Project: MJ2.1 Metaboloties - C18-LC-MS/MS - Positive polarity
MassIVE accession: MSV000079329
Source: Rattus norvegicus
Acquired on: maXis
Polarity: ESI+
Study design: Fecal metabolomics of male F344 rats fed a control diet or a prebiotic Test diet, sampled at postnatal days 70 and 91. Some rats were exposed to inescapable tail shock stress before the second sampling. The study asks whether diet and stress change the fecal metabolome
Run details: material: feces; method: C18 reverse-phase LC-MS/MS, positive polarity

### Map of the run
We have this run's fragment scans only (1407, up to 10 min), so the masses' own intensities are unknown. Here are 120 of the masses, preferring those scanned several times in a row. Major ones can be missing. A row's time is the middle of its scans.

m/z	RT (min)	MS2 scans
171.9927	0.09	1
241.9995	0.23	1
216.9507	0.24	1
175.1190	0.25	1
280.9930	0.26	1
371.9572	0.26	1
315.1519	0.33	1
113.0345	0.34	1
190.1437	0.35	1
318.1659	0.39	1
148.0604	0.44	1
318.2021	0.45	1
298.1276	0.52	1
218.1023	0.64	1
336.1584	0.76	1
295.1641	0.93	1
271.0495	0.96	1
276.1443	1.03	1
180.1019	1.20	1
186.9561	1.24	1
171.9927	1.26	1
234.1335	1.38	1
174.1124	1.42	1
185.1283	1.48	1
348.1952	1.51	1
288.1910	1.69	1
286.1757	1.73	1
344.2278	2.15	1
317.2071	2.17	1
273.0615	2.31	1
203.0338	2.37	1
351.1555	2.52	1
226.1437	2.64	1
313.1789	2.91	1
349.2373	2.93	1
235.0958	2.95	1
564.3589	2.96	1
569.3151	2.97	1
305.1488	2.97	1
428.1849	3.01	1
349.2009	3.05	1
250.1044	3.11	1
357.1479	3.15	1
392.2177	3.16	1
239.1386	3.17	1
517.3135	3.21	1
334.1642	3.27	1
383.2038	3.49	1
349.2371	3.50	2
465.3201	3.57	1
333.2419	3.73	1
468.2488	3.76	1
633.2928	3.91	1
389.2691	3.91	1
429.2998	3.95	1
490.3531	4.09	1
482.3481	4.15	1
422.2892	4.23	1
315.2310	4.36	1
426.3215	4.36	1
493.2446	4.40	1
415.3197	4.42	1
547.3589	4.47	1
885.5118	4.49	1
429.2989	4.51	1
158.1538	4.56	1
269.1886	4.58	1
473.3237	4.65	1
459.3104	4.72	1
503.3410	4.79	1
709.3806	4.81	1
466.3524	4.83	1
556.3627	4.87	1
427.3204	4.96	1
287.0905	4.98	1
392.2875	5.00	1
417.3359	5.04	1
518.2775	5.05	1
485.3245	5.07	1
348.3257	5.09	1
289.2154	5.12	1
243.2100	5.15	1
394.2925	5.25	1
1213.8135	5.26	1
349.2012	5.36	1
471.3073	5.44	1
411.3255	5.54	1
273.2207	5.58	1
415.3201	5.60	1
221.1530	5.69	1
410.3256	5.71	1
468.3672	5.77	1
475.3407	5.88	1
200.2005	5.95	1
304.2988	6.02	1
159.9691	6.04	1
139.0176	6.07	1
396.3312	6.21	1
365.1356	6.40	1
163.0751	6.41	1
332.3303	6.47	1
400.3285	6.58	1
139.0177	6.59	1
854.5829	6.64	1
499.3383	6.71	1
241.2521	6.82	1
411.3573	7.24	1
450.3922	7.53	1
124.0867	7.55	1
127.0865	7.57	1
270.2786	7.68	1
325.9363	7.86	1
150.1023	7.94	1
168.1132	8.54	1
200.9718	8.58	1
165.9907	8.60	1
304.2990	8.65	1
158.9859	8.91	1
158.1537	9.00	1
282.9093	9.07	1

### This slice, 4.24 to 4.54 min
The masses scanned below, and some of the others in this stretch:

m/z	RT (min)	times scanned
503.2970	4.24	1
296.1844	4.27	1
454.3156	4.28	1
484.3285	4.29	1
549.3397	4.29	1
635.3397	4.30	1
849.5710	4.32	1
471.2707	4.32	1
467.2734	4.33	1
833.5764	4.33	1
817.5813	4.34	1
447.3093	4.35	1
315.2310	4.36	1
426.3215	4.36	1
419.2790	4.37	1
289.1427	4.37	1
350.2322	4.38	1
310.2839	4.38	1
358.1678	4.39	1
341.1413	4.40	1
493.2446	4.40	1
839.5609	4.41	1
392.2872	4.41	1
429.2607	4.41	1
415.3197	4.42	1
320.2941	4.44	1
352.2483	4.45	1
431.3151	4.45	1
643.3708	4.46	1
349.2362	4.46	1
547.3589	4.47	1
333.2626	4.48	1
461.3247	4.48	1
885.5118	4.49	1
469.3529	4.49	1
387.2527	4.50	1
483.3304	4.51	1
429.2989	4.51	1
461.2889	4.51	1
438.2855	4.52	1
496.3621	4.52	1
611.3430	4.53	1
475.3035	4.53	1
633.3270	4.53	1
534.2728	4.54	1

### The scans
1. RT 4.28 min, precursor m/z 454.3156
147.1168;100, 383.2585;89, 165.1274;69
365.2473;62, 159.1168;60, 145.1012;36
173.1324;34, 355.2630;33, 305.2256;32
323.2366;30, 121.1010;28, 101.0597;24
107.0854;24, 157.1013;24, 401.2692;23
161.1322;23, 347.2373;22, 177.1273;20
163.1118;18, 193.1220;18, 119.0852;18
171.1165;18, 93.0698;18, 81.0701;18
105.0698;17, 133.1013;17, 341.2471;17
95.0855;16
Likely formula C25H40O6 ([M+NH4]+, ion C25H44NO6+). Estimated probability 0.97. Likely class: Steroids and steroid derivatives.
Peak formulas, by exact mass: m/z 401.2692 C25H37O4+ loss of 2 H2O + NH3; m/z 383.2585 C25H35O3+; m/z 365.2473 C25H33O2+; m/z 355.2630 C24H35O2+; m/z 341.2471 C23H33O2+; m/z 323.2366 C23H31O+; m/z 305.2256 C23H29+; m/z 193.1220 C12H17O2+; m/z 177.1273 C12H17O+; m/z 173.1324 C13H17+; m/z 171.1165 C13H15+; m/z 165.1274 C11H17O+; m/z 163.1118 C11H15O+; m/z 161.1322 C12H17+; m/z 159.1168 C12H15+; m/z 157.1013 C12H13+; m/z 147.1168 C11H15+; m/z 145.1012 C11H13+; m/z 133.1013 C10H13+; m/z 121.1010 C9H13+; m/z 119.0852 C9H11+; m/z 107.0854 C8H11+; m/z 105.0698 C8H9+; m/z 101.0597 C5H9O2+; m/z 95.0855 C7H11+; m/z 93.0698 C7H9+; m/z 81.0701 C6H9+

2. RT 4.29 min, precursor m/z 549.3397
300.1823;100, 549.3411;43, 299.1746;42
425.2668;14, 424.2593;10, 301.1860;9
No formula scored well. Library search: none.

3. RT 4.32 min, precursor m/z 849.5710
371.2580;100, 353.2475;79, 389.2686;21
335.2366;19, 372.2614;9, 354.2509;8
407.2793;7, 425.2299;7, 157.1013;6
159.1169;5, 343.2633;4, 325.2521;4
Composition C48H81O12+; not identified further. Estimated probability 1.00. Likely class: Steroids and steroid derivatives.
Peak formulas, by exact mass: m/z 407.2793 C24H39O5+; m/z 389.2686 C24H37O4+; m/z 371.2580 C24H35O3+; m/z 353.2475 C24H33O2+; m/z 343.2633 C23H35O2+; m/z 335.2366 C24H31O+; m/z 325.2521 C23H33O+; m/z 159.1169 C12H15+; m/z 157.1013 C12H13+

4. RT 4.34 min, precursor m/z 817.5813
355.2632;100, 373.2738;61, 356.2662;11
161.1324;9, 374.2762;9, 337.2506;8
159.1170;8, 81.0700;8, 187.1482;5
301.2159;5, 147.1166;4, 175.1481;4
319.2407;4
Composition C48H81O10+; not identified further. Estimated probability 1.00. Likely class: Steroids and steroid derivatives.
Peak formulas, by exact mass: m/z 373.2738 C24H37O3+; m/z 355.2632 C24H35O2+; m/z 319.2407 C24H31+; m/z 301.2159 C20H29O2+; m/z 187.1482 C14H19+; m/z 175.1481 C13H19+; m/z 161.1324 C12H17+; m/z 159.1170 C12H15+; m/z 147.1166 C11H15+; m/z 81.0700 C6H9+

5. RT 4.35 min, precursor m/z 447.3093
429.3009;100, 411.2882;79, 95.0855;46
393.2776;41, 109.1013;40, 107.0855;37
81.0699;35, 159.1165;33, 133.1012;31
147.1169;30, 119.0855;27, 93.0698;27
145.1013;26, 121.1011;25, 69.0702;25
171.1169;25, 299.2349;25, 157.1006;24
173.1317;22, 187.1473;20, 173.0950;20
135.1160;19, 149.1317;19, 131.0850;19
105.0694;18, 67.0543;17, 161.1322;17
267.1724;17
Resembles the [M+H-H2O]+ spectrum of cholic acid (CC(CCC(=O)O)C1CCC2C3C(O)CC4CC(O)CCC4(C)C3CC(O)C12C, m/z 391.2843); the precursor differs by +C3H4O. 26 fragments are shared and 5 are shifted. That gives C27H43O5+. Treat the relationship as a lead only.
Peak formulas, by exact mass: m/z 429.3009 C27H41O4+ loss of H2O; m/z 411.2882 C27H39O3+ loss of 2 H2O; m/z 393.2776 C27H37O2+ loss of 3 H2O; m/z 187.1473 C14H19+; m/z 173.1317 C13H17+; m/z 171.1169 C13H15+; m/z 161.1322 C12H17+; m/z 159.1165 C12H15+; m/z 157.1006 C12H13+; m/z 149.1317 C11H17+; m/z 147.1169 C11H15+; m/z 145.1013 C11H13+; m/z 135.1160 C10H15+; m/z 133.1012 C10H13+; m/z 131.0850 C10H11+; m/z 121.1011 C9H13+; m/z 119.0855 C9H11+; m/z 109.1013 C8H13+; m/z 107.0855 C8H11+; m/z 105.0694 C8H9+; m/z 95.0855 C7H11+; m/z 93.0698 C7H9+; m/z 81.0699 C6H9+; m/z 69.0702 C5H9+; m/z 67.0543 C5H7+

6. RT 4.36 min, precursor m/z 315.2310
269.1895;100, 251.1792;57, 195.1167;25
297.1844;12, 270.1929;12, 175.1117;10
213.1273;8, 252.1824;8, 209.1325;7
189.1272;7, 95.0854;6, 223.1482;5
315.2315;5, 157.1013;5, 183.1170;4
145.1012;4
Composition C21H31O2+; not identified further. Estimated probability 0.95.
Peak formulas, by exact mass: m/z 315.2315 precursor; m/z 269.1895 C19H25O+ loss of C2H6O; m/z 251.1792 C19H23+; m/z 213.1273 C15H17O+; m/z 189.1272 C13H17O+; m/z 183.1170 C14H15+; m/z 175.1117 C12H15O+; m/z 157.1013 C12H13+; m/z 145.1012 C11H13+; m/z 95.0854 C7H11+

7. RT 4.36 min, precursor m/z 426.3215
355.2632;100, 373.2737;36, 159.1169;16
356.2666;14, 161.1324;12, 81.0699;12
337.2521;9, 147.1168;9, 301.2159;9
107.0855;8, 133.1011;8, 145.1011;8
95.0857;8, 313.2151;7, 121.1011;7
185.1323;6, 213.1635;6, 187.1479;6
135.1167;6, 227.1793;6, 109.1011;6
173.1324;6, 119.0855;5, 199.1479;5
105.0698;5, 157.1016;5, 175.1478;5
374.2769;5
[M+NH4]+ of C24H40O5, probably Muricholic acid, CC(CCC(=O)O)C1CCC2C3C(O)C(O)C4CC(O)CCC4(C)C3CCC12C. Estimated probability 0.72. Likely class: Steroids and steroid derivatives.
Peak formulas, by exact mass: m/z 373.2737 C24H37O3+ loss of 2 H2O + NH3; m/z 355.2632 C24H35O2+; m/z 337.2521 C24H33O+; m/z 313.2151 C21H29O2+; m/z 227.1793 C17H23+; m/z 213.1635 C16H21+; m/z 199.1479 C15H19+; m/z 187.1479 C14H19+; m/z 185.1323 C14H17+; m/z 175.1478 C13H19+; m/z 173.1324 C13H17+; m/z 161.1324 C12H17+; m/z 159.1169 C12H15+; m/z 157.1016 C12H13+; m/z 147.1168 C11H15+; m/z 145.1011 C11H13+; m/z 135.1167 C10H15+; m/z 133.1011 C10H13+; m/z 121.1011 C9H13+; m/z 119.0855 C9H11+; m/z 109.1011 C8H13+; m/z 107.0855 C8H11+; m/z 105.0698 C8H9+; m/z 95.0857 C7H11+; m/z 81.0699 C6H9+
Structure candidates for C24H40O5 [M+NH4]+, most likely first: Muricholic acid, CC(CCC(=O)O)C1CCC2C3C(O)C(O)C4CC(O)CCC4(C)C3CCC12C 72%; CC(CCC(=O)O)C1CCC2C3C(O)CC4CC(O)CCC4(C)C3C(O)CC12C 5%; other 23%

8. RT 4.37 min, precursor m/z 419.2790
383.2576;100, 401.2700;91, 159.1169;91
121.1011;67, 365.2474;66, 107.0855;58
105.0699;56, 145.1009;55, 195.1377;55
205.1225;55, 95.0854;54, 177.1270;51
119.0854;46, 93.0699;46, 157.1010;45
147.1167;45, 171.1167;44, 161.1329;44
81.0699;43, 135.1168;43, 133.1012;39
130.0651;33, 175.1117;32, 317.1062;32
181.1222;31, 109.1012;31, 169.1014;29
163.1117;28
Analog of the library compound (CC(CCC(=O)O)C1CCC2C3CC(=O)C4CC(=O)CCC4(C)C3CCC12C); mass difference +30.0106, +CH2O. (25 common, 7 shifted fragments) That gives C25H38O5 ([M+H]+). Treat the relationship as a lead only.
Peak formulas, by exact mass: m/z 401.2700 C25H37O4+ loss of H2O; m/z 383.2576 C25H35O3+ loss of 2 H2O; m/z 365.2474 C25H33O2+ loss of 3 H2O; m/z 205.1225 C13H17O2+; m/z 195.1377 C12H19O2+; m/z 177.1270 C12H17O+; m/z 175.1117 C12H15O+; m/z 171.1167 C13H15+; m/z 169.1014 C13H13+; m/z 163.1117 C11H15O+; m/z 161.1329 C12H17+; m/z 159.1169 C12H15+; m/z 157.1010 C12H13+; m/z 147.1167 C11H15+; m/z 145.1009 C11H13+; m/z 135.1168 C10H15+; m/z 133.1012 C10H13+; m/z 121.1011 C9H13+; m/z 119.0854 C9H11+; m/z 107.0855 C8H11+; m/z 105.0699 C8H9+; m/z 95.0854 C7H11+

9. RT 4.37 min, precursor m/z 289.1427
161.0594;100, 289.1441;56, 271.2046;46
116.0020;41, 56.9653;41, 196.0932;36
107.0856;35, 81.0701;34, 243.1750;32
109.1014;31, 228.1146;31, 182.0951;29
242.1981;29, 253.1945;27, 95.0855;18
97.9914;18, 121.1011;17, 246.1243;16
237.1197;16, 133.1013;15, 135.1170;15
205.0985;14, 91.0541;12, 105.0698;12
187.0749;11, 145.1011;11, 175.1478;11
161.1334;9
Composition C17H21O4+; not identified further. Estimated probability 0.98.
Peak formulas, by exact mass: m/z 289.1441 precursor; m/z 246.1243 C15H18O3+•; m/z 228.1146 C15H16O2+•; m/z 187.0749 C12H11O2+; m/z 175.1478 C13H19+; m/z 161.1334 C12H17+; m/z 161.0594 C10H9O2+; m/z 145.1011 C11H13+; m/z 135.1170 C10H15+; m/z 133.1013 C10H13+; m/z 121.1011 C9H13+; m/z 109.1014 C8H13+; m/z 107.0856 C8H11+; m/z 105.0698 C8H9+; m/z 95.0855 C7H11+; m/z 91.0541 C7H7+; m/z 81.0701 C6H9+

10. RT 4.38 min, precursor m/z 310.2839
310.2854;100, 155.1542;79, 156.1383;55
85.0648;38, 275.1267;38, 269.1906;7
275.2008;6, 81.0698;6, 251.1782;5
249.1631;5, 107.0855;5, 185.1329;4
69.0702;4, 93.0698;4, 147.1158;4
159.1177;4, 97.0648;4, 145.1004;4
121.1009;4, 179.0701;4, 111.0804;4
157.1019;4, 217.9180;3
Small ions: 156.1383 C9H18NO+, 155.1542 C9H19N2+, 107.0855 C8H11+, 93.0698 C7H9+, 85.0648 C5H9O+, 81.0698 C6H9+, 69.0702 C5H9+. No formula scored well. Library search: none.

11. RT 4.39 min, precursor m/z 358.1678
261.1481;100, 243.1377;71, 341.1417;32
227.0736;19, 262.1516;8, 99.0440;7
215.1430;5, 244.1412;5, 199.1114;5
Composition C17H28NO5S+; not identified further. Estimated probability 0.97.
Peak formulas, by exact mass: m/z 341.1417 C17H25O5S+ loss of NH3; m/z 261.1481 C16H21O3+; m/z 243.1377 C16H19O2+; m/z 227.0736 C11H15O3S+; m/z 215.1430 C15H19O+; m/z 199.1114 C14H15O+; m/z 99.0440 C5H7O2+

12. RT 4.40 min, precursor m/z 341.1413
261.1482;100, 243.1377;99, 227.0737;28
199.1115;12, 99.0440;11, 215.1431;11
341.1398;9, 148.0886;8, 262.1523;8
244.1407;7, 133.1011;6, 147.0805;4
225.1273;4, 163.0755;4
Composition C17H25O5S+; not identified further. Another ion of the same compound would help confirm this. Estimated probability 0.94.
Peak formulas, by exact mass: m/z 341.1398 precursor; m/z 261.1482 C16H21O3+ loss of CH4O2S; m/z 243.1377 C16H19O2+; m/z 227.0737 C11H15O3S+; m/z 225.1273 C16H17O+; m/z 215.1431 C15H19O+; m/z 199.1115 C14H15O+; m/z 163.0755 C10H11O2+; m/z 147.0805 C10H11O+; m/z 133.1011 C10H13+; m/z 99.0440 C5H7O2+

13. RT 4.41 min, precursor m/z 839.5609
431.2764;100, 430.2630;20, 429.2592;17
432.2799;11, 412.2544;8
Composition C48H80NaO10+; not identified further. Estimated probability 1.00. Likely class: Steroids and steroid derivatives.
Peak formulas, by exact mass: m/z 431.2764 C24H40NaO5+

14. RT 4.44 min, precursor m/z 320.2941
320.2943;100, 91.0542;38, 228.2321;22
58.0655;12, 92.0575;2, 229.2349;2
Likely formula C21H38NO ([M]+, ion C21H38NO+). Estimated probability 0.94. Likely class: Benzene and substituted derivatives.
Peak formulas, by exact mass: m/z 320.2943 precursor; m/z 228.2321 C14H30NO+ loss of C7H8; m/z 91.0542 C7H7+; m/z 58.0655 C3H8N+
Structure candidates for C21H38NO [M]+, most likely first: benzyl-(12-hydroxydodecyl)-dimethylazanium, C[N+](C)(CCCCCCCCCCCCO)Cc1ccccc1 49%; benzyl-(11-hydroxydodecyl)-dimethylazanium, CC(O)CCCCCCCCCC[N+](C)(C)Cc1ccccc1 8%; benzyl-(2-hydroxydodecyl)-dimethylazanium, CCCCCCCCCCC(O)C[N+](C)(C)Cc1ccccc1 5%; other 38%

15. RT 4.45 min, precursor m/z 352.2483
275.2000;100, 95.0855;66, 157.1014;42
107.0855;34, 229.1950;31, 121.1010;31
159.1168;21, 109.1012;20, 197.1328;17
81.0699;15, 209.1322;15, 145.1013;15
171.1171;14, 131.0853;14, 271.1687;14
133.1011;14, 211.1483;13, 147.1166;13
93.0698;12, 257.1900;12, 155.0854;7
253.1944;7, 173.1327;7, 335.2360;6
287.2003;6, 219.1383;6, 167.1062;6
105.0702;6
Likely formula C20H30O4 ([M+NH4]+, ion C20H34NO4+). Estimated probability 0.92.
Peak formulas, by exact mass: m/z 287.2003 C19H27O2+; m/z 275.2000 C18H27O2+ loss of C2H7NO2; m/z 271.1687 C18H23O2+; m/z 257.1900 C18H25O+; m/z 253.1944 C19H25+; m/z 229.1950 C17H25+; m/z 219.1383 C14H19O2+; m/z 173.1327 C13H17+; m/z 171.1171 C13H15+; m/z 167.1062 C10H15O2+; m/z 159.1168 C12H15+; m/z 157.1014 C12H13+; m/z 155.0854 C12H11+; m/z 147.1166 C11H15+; m/z 145.1013 C11H13+; m/z 133.1011 C10H13+; m/z 131.0853 C10H11+; m/z 121.1010 C9H13+; m/z 109.1012 C8H13+; m/z 107.0855 C8H11+; m/z 105.0702 C8H9+; m/z 95.0855 C7H11+; m/z 93.0698 C7H9+; m/z 81.0699 C6H9+

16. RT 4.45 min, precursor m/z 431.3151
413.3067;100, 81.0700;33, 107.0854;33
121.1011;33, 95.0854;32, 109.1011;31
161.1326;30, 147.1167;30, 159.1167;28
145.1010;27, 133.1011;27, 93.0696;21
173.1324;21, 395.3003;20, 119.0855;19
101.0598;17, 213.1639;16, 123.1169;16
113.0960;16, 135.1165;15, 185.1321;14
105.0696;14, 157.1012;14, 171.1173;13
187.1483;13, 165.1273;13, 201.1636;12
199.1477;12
Composition C27H43O4+; not identified further. Estimated probability 1.00. Likely class: Steroids and steroid derivatives. May be an in-source fragment.
Peak formulas, by exact mass: m/z 413.3067 C27H41O3+ loss of H2O; m/z 213.1639 C16H21+; m/z 201.1636 C15H21+; m/z 199.1477 C15H19+; m/z 187.1483 C14H19+; m/z 185.1321 C14H17+; m/z 173.1324 C13H17+; m/z 171.1173 C13H15+; m/z 165.1273 C11H17O+; m/z 161.1326 C12H17+; m/z 159.1167 C12H15+; m/z 157.1012 C12H13+; m/z 147.1167 C11H15+; m/z 145.1010 C11H13+; m/z 135.1165 C10H15+; m/z 133.1011 C10H13+; m/z 123.1169 C9H15+; m/z 121.1011 C9H13+; m/z 119.0855 C9H11+; m/z 113.0960 C7H13O+; m/z 109.1011 C8H13+; m/z 107.0854 C8H11+; m/z 105.0696 C8H9+; m/z 101.0598 C5H9O2+; m/z 95.0854 C7H11+; m/z 93.0696 C7H9+; m/z 81.0700 C6H9+

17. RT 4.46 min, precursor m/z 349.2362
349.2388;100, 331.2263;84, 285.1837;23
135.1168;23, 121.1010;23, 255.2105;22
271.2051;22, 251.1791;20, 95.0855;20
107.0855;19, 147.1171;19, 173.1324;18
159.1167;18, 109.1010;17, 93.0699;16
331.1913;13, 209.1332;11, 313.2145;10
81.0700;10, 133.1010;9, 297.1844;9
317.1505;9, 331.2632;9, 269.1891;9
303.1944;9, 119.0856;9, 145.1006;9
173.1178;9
Composition C21H33O4+; not identified further. Estimated probability 1.00.
Peak formulas, by exact mass: m/z 349.2388 precursor; m/z 331.2263 C21H31O3+ loss of H2O; m/z 313.2145 C21H29O2+ loss of 2 H2O; m/z 303.1944 C19H27O3+ loss of C2H6O; m/z 297.1844 C20H25O2+; m/z 285.1837 C19H25O2+; m/z 271.2051 C19H27O+ loss of C2H6O3; m/z 269.1891 C19H25O+; m/z 255.2105 C19H27+ loss of C2H6O4; m/z 251.1791 C19H23+; m/z 173.1324 C13H17+; m/z 173.1178 C9H17O3+; m/z 159.1167 C12H15+; m/z 147.1171 C11H15+; m/z 145.1006 C11H13+; m/z 135.1168 C10H15+; m/z 133.1010 C10H13+; m/z 121.1010 C9H13+; m/z 119.0856 C9H11+; m/z 109.1010 C8H13+; m/z 107.0855 C8H11+; m/z 95.0855 C7H11+; m/z 93.0699 C7H9+; m/z 81.0700 C6H9+

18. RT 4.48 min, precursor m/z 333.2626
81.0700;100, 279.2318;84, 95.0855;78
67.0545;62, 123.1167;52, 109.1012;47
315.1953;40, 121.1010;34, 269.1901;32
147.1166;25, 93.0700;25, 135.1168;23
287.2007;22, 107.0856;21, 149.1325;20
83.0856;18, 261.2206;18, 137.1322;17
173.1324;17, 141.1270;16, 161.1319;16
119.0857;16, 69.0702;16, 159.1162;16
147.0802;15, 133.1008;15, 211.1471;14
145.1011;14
Likely formula C18H36O5 ([M+H]+, ion C18H37O5+). Estimated probability 0.96. Likely class: Fatty Acyls.
Peak formulas, by exact mass: m/z 279.2318 C18H31O2+ loss of 3 H2O; m/z 261.2206 C18H29O+; m/z 173.1324 C13H17+; m/z 161.1319 C12H17+; m/z 159.1162 C12H15+; m/z 149.1325 C11H17+; m/z 147.1166 C11H15+; m/z 147.0802 C10H11O+; m/z 145.1011 C11H13+; m/z 141.1270 C9H17O+; m/z 137.1322 C10H17+; m/z 135.1168 C10H15+; m/z 133.1008 C10H13+; m/z 123.1167 C9H15+; m/z 121.1010 C9H13+; m/z 119.0857 C9H11+; m/z 109.1012 C8H13+; m/z 107.0856 C8H11+; m/z 95.0855 C7H11+; m/z 93.0700 C7H9+; m/z 83.0856 C6H11+; m/z 81.0700 C6H9+; m/z 69.0702 C5H9+; m/z 67.0545 C5H7+

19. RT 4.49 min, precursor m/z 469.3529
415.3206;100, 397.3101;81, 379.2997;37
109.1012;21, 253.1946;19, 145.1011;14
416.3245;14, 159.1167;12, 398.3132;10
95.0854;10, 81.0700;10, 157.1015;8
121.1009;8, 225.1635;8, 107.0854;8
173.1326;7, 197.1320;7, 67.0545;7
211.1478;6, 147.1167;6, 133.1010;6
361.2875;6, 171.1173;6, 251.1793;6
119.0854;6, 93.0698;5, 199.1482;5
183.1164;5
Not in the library, but it fragments like 5beta-Bufol (CC(CCCC(C)(O)CO)C1CCC2C3C(O)CC4CC(O)CCC4(C)C3CC(O)C12C) offset by +15.9949 = +O. 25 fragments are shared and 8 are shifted. Ion C27H49O6+, neutral C27H48O6. Treat the relationship as a lead only.
Peak formulas, by exact mass: m/z 415.3206 C27H43O3+ loss of 3 H2O; m/z 397.3101 C27H41O2+; m/z 379.2997 C27H39O+; m/z 253.1946 C19H25+; m/z 225.1635 C17H21+; m/z 211.1478 C16H19+; m/z 199.1482 C15H19+; m/z 173.1326 C13H17+; m/z 171.1173 C13H15+; m/z 159.1167 C12H15+; m/z 157.1015 C12H13+; m/z 147.1167 C11H15+; m/z 145.1011 C11H13+; m/z 133.1010 C10H13+; m/z 121.1009 C9H13+; m/z 119.0854 C9H11+; m/z 109.1012 C8H13+; m/z 107.0854 C8H11+; m/z 95.0854 C7H11+

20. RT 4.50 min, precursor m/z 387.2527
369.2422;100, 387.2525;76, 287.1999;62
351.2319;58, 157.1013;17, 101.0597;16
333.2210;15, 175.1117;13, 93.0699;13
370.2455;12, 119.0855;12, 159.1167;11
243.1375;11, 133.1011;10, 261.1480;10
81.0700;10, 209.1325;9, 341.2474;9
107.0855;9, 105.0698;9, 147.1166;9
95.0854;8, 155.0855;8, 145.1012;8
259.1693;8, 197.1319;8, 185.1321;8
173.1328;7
Composition C24H35O4+; not identified further. Estimated probability 1.00. Likely class: Steroids and steroid derivatives.
Peak formulas, by exact mass: m/z 387.2525 precursor; m/z 369.2422 C24H33O3+ loss of H2O; m/z 351.2319 C24H31O2+ loss of 2 H2O; m/z 341.2474 C23H33O2+ loss of CH2O2; m/z 333.2210 C24H29O+ loss of 3 H2O; m/z 287.1999 C19H27O2+; m/z 261.1480 C16H21O3+; m/z 259.1693 C17H23O2+; m/z 243.1375 C16H19O2+; m/z 209.1325 C16H17+; m/z 197.1319 C15H17+; m/z 185.1321 C14H17+; m/z 175.1117 C12H15O+; m/z 173.1328 C13H17+; m/z 159.1167 C12H15+; m/z 157.1013 C12H13+; m/z 155.0855 C12H11+; m/z 147.1166 C11H15+; m/z 145.1012 C11H13+; m/z 133.1011 C10H13+; m/z 119.0855 C9H11+; m/z 107.0855 C8H11+; m/z 105.0698 C8H9+; m/z 101.0597 C5H9O2+; m/z 95.0854 C7H11+; m/z 93.0699 C7H9+; m/z 81.0700 C6H9+

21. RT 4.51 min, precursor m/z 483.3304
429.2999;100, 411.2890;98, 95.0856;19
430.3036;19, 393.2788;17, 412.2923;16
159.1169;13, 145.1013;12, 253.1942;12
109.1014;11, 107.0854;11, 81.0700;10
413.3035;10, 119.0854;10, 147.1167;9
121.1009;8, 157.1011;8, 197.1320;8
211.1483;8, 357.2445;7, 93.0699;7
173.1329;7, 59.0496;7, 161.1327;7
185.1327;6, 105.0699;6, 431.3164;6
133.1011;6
Likely formula C27H46O7 ([M+H]+, ion C27H47O7+). Estimated probability 0.95. Likely class: Steroids and steroid derivatives.
Peak formulas, by exact mass: m/z 429.2999 C27H41O4+ loss of 3 H2O; m/z 411.2890 C27H39O3+; m/z 393.2788 C27H37O2+; m/z 253.1942 C19H25+; m/z 211.1483 C16H19+; m/z 197.1320 C15H17+; m/z 185.1327 C14H17+; m/z 173.1329 C13H17+; m/z 161.1327 C12H17+; m/z 159.1169 C12H15+; m/z 157.1011 C12H13+; m/z 147.1167 C11H15+; m/z 145.1013 C11H13+; m/z 133.1011 C10H13+; m/z 121.1009 C9H13+; m/z 119.0854 C9H11+; m/z 109.1014 C8H13+; m/z 107.0854 C8H11+; m/z 105.0699 C8H9+; m/z 95.0856 C7H11+; m/z 93.0699 C7H9+; m/z 81.0700 C6H9+; m/z 59.0496 C3H7O+

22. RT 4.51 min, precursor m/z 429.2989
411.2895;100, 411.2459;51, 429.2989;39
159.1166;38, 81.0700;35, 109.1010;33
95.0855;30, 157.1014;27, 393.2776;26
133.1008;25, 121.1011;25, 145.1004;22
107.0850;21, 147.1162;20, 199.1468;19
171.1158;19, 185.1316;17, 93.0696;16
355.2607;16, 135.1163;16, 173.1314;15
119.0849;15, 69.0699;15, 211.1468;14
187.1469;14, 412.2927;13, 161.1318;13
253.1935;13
Composition C27H41O4+; not identified further. Estimated probability 0.99.
Peak formulas, by exact mass: m/z 429.2989 precursor; m/z 411.2895 C27H39O3+ loss of H2O; m/z 393.2776 C27H37O2+ loss of 2 H2O; m/z 185.1316 C14H17+; m/z 161.1318 C12H17+; m/z 159.1166 C12H15+; m/z 157.1014 C12H13+; m/z 147.1162 C11H15+; m/z 145.1004 C11H13+; m/z 135.1163 C10H15+; m/z 133.1008 C10H13+; m/z 121.1011 C9H13+; m/z 119.0849 C9H11+; m/z 109.1010 C8H13+; m/z 107.0850 C8H11+; m/z 95.0855 C7H11+; m/z 93.0696 C7H9+; m/z 81.0700 C6H9+; m/z 69.0699 C5H9+

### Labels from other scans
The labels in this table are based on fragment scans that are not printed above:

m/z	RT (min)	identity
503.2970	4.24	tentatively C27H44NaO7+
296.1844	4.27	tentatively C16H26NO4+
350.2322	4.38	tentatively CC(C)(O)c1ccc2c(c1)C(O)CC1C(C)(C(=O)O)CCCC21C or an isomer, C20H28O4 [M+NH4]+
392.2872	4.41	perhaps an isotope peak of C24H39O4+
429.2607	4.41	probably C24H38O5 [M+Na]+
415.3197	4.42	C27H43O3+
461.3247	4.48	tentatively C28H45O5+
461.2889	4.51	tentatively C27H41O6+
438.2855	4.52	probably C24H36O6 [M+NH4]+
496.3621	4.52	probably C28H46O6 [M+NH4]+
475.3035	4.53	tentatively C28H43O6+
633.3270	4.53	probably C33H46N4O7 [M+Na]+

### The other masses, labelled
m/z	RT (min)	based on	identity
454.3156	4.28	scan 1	probably C25H40O6 [M+NH4]+
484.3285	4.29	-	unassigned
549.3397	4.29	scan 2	unassigned
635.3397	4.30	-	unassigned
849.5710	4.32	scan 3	C48H81O12+
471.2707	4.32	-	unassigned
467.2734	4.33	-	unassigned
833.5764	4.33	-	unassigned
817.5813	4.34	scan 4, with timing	probably [2M+H]+ of the molecule that gives 426.3215 (likely Muricholic acid)
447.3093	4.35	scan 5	C27H43O5+
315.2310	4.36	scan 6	C21H31O2+
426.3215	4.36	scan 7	likely Muricholic acid, C24H40O5 [M+NH4]+
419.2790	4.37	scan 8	probably C25H38O5 [M+H]+
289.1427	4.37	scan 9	C17H21O4+
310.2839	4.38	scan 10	unassigned
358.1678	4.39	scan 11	C17H28NO5S+
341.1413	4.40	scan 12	probably C17H25O5S+
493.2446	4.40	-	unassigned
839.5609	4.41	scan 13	C48H80NaO10+
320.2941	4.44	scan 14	probably C21H38NO [M]+
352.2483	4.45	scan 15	probably C20H30O4 [M+NH4]+
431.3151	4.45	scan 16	C27H43O4+
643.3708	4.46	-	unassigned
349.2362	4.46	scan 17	C21H33O4+
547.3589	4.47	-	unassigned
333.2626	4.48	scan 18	probably C18H36O5 [M+H]+
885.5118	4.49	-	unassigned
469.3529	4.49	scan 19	C27H49O6+
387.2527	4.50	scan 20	C24H35O4+
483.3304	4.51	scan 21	probably C27H46O7 [M+H]+
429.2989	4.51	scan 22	C27H41O4+
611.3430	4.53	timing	probably [M+H]+ of the molecule that gives 633.3270 (C33H46N4O7)
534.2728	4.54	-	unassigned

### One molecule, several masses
- At 4.36 min, 2 masses probably come from one molecule, likely Muricholic acid (C24H40O5): 426.3215 [M+NH4]+ and 817.5813 [2M+H]+.
- At 4.53 min, 2 masses probably come from one molecule, C33H46N4O7: 633.3270 [M+Na]+ and 611.3430 [M+H]+.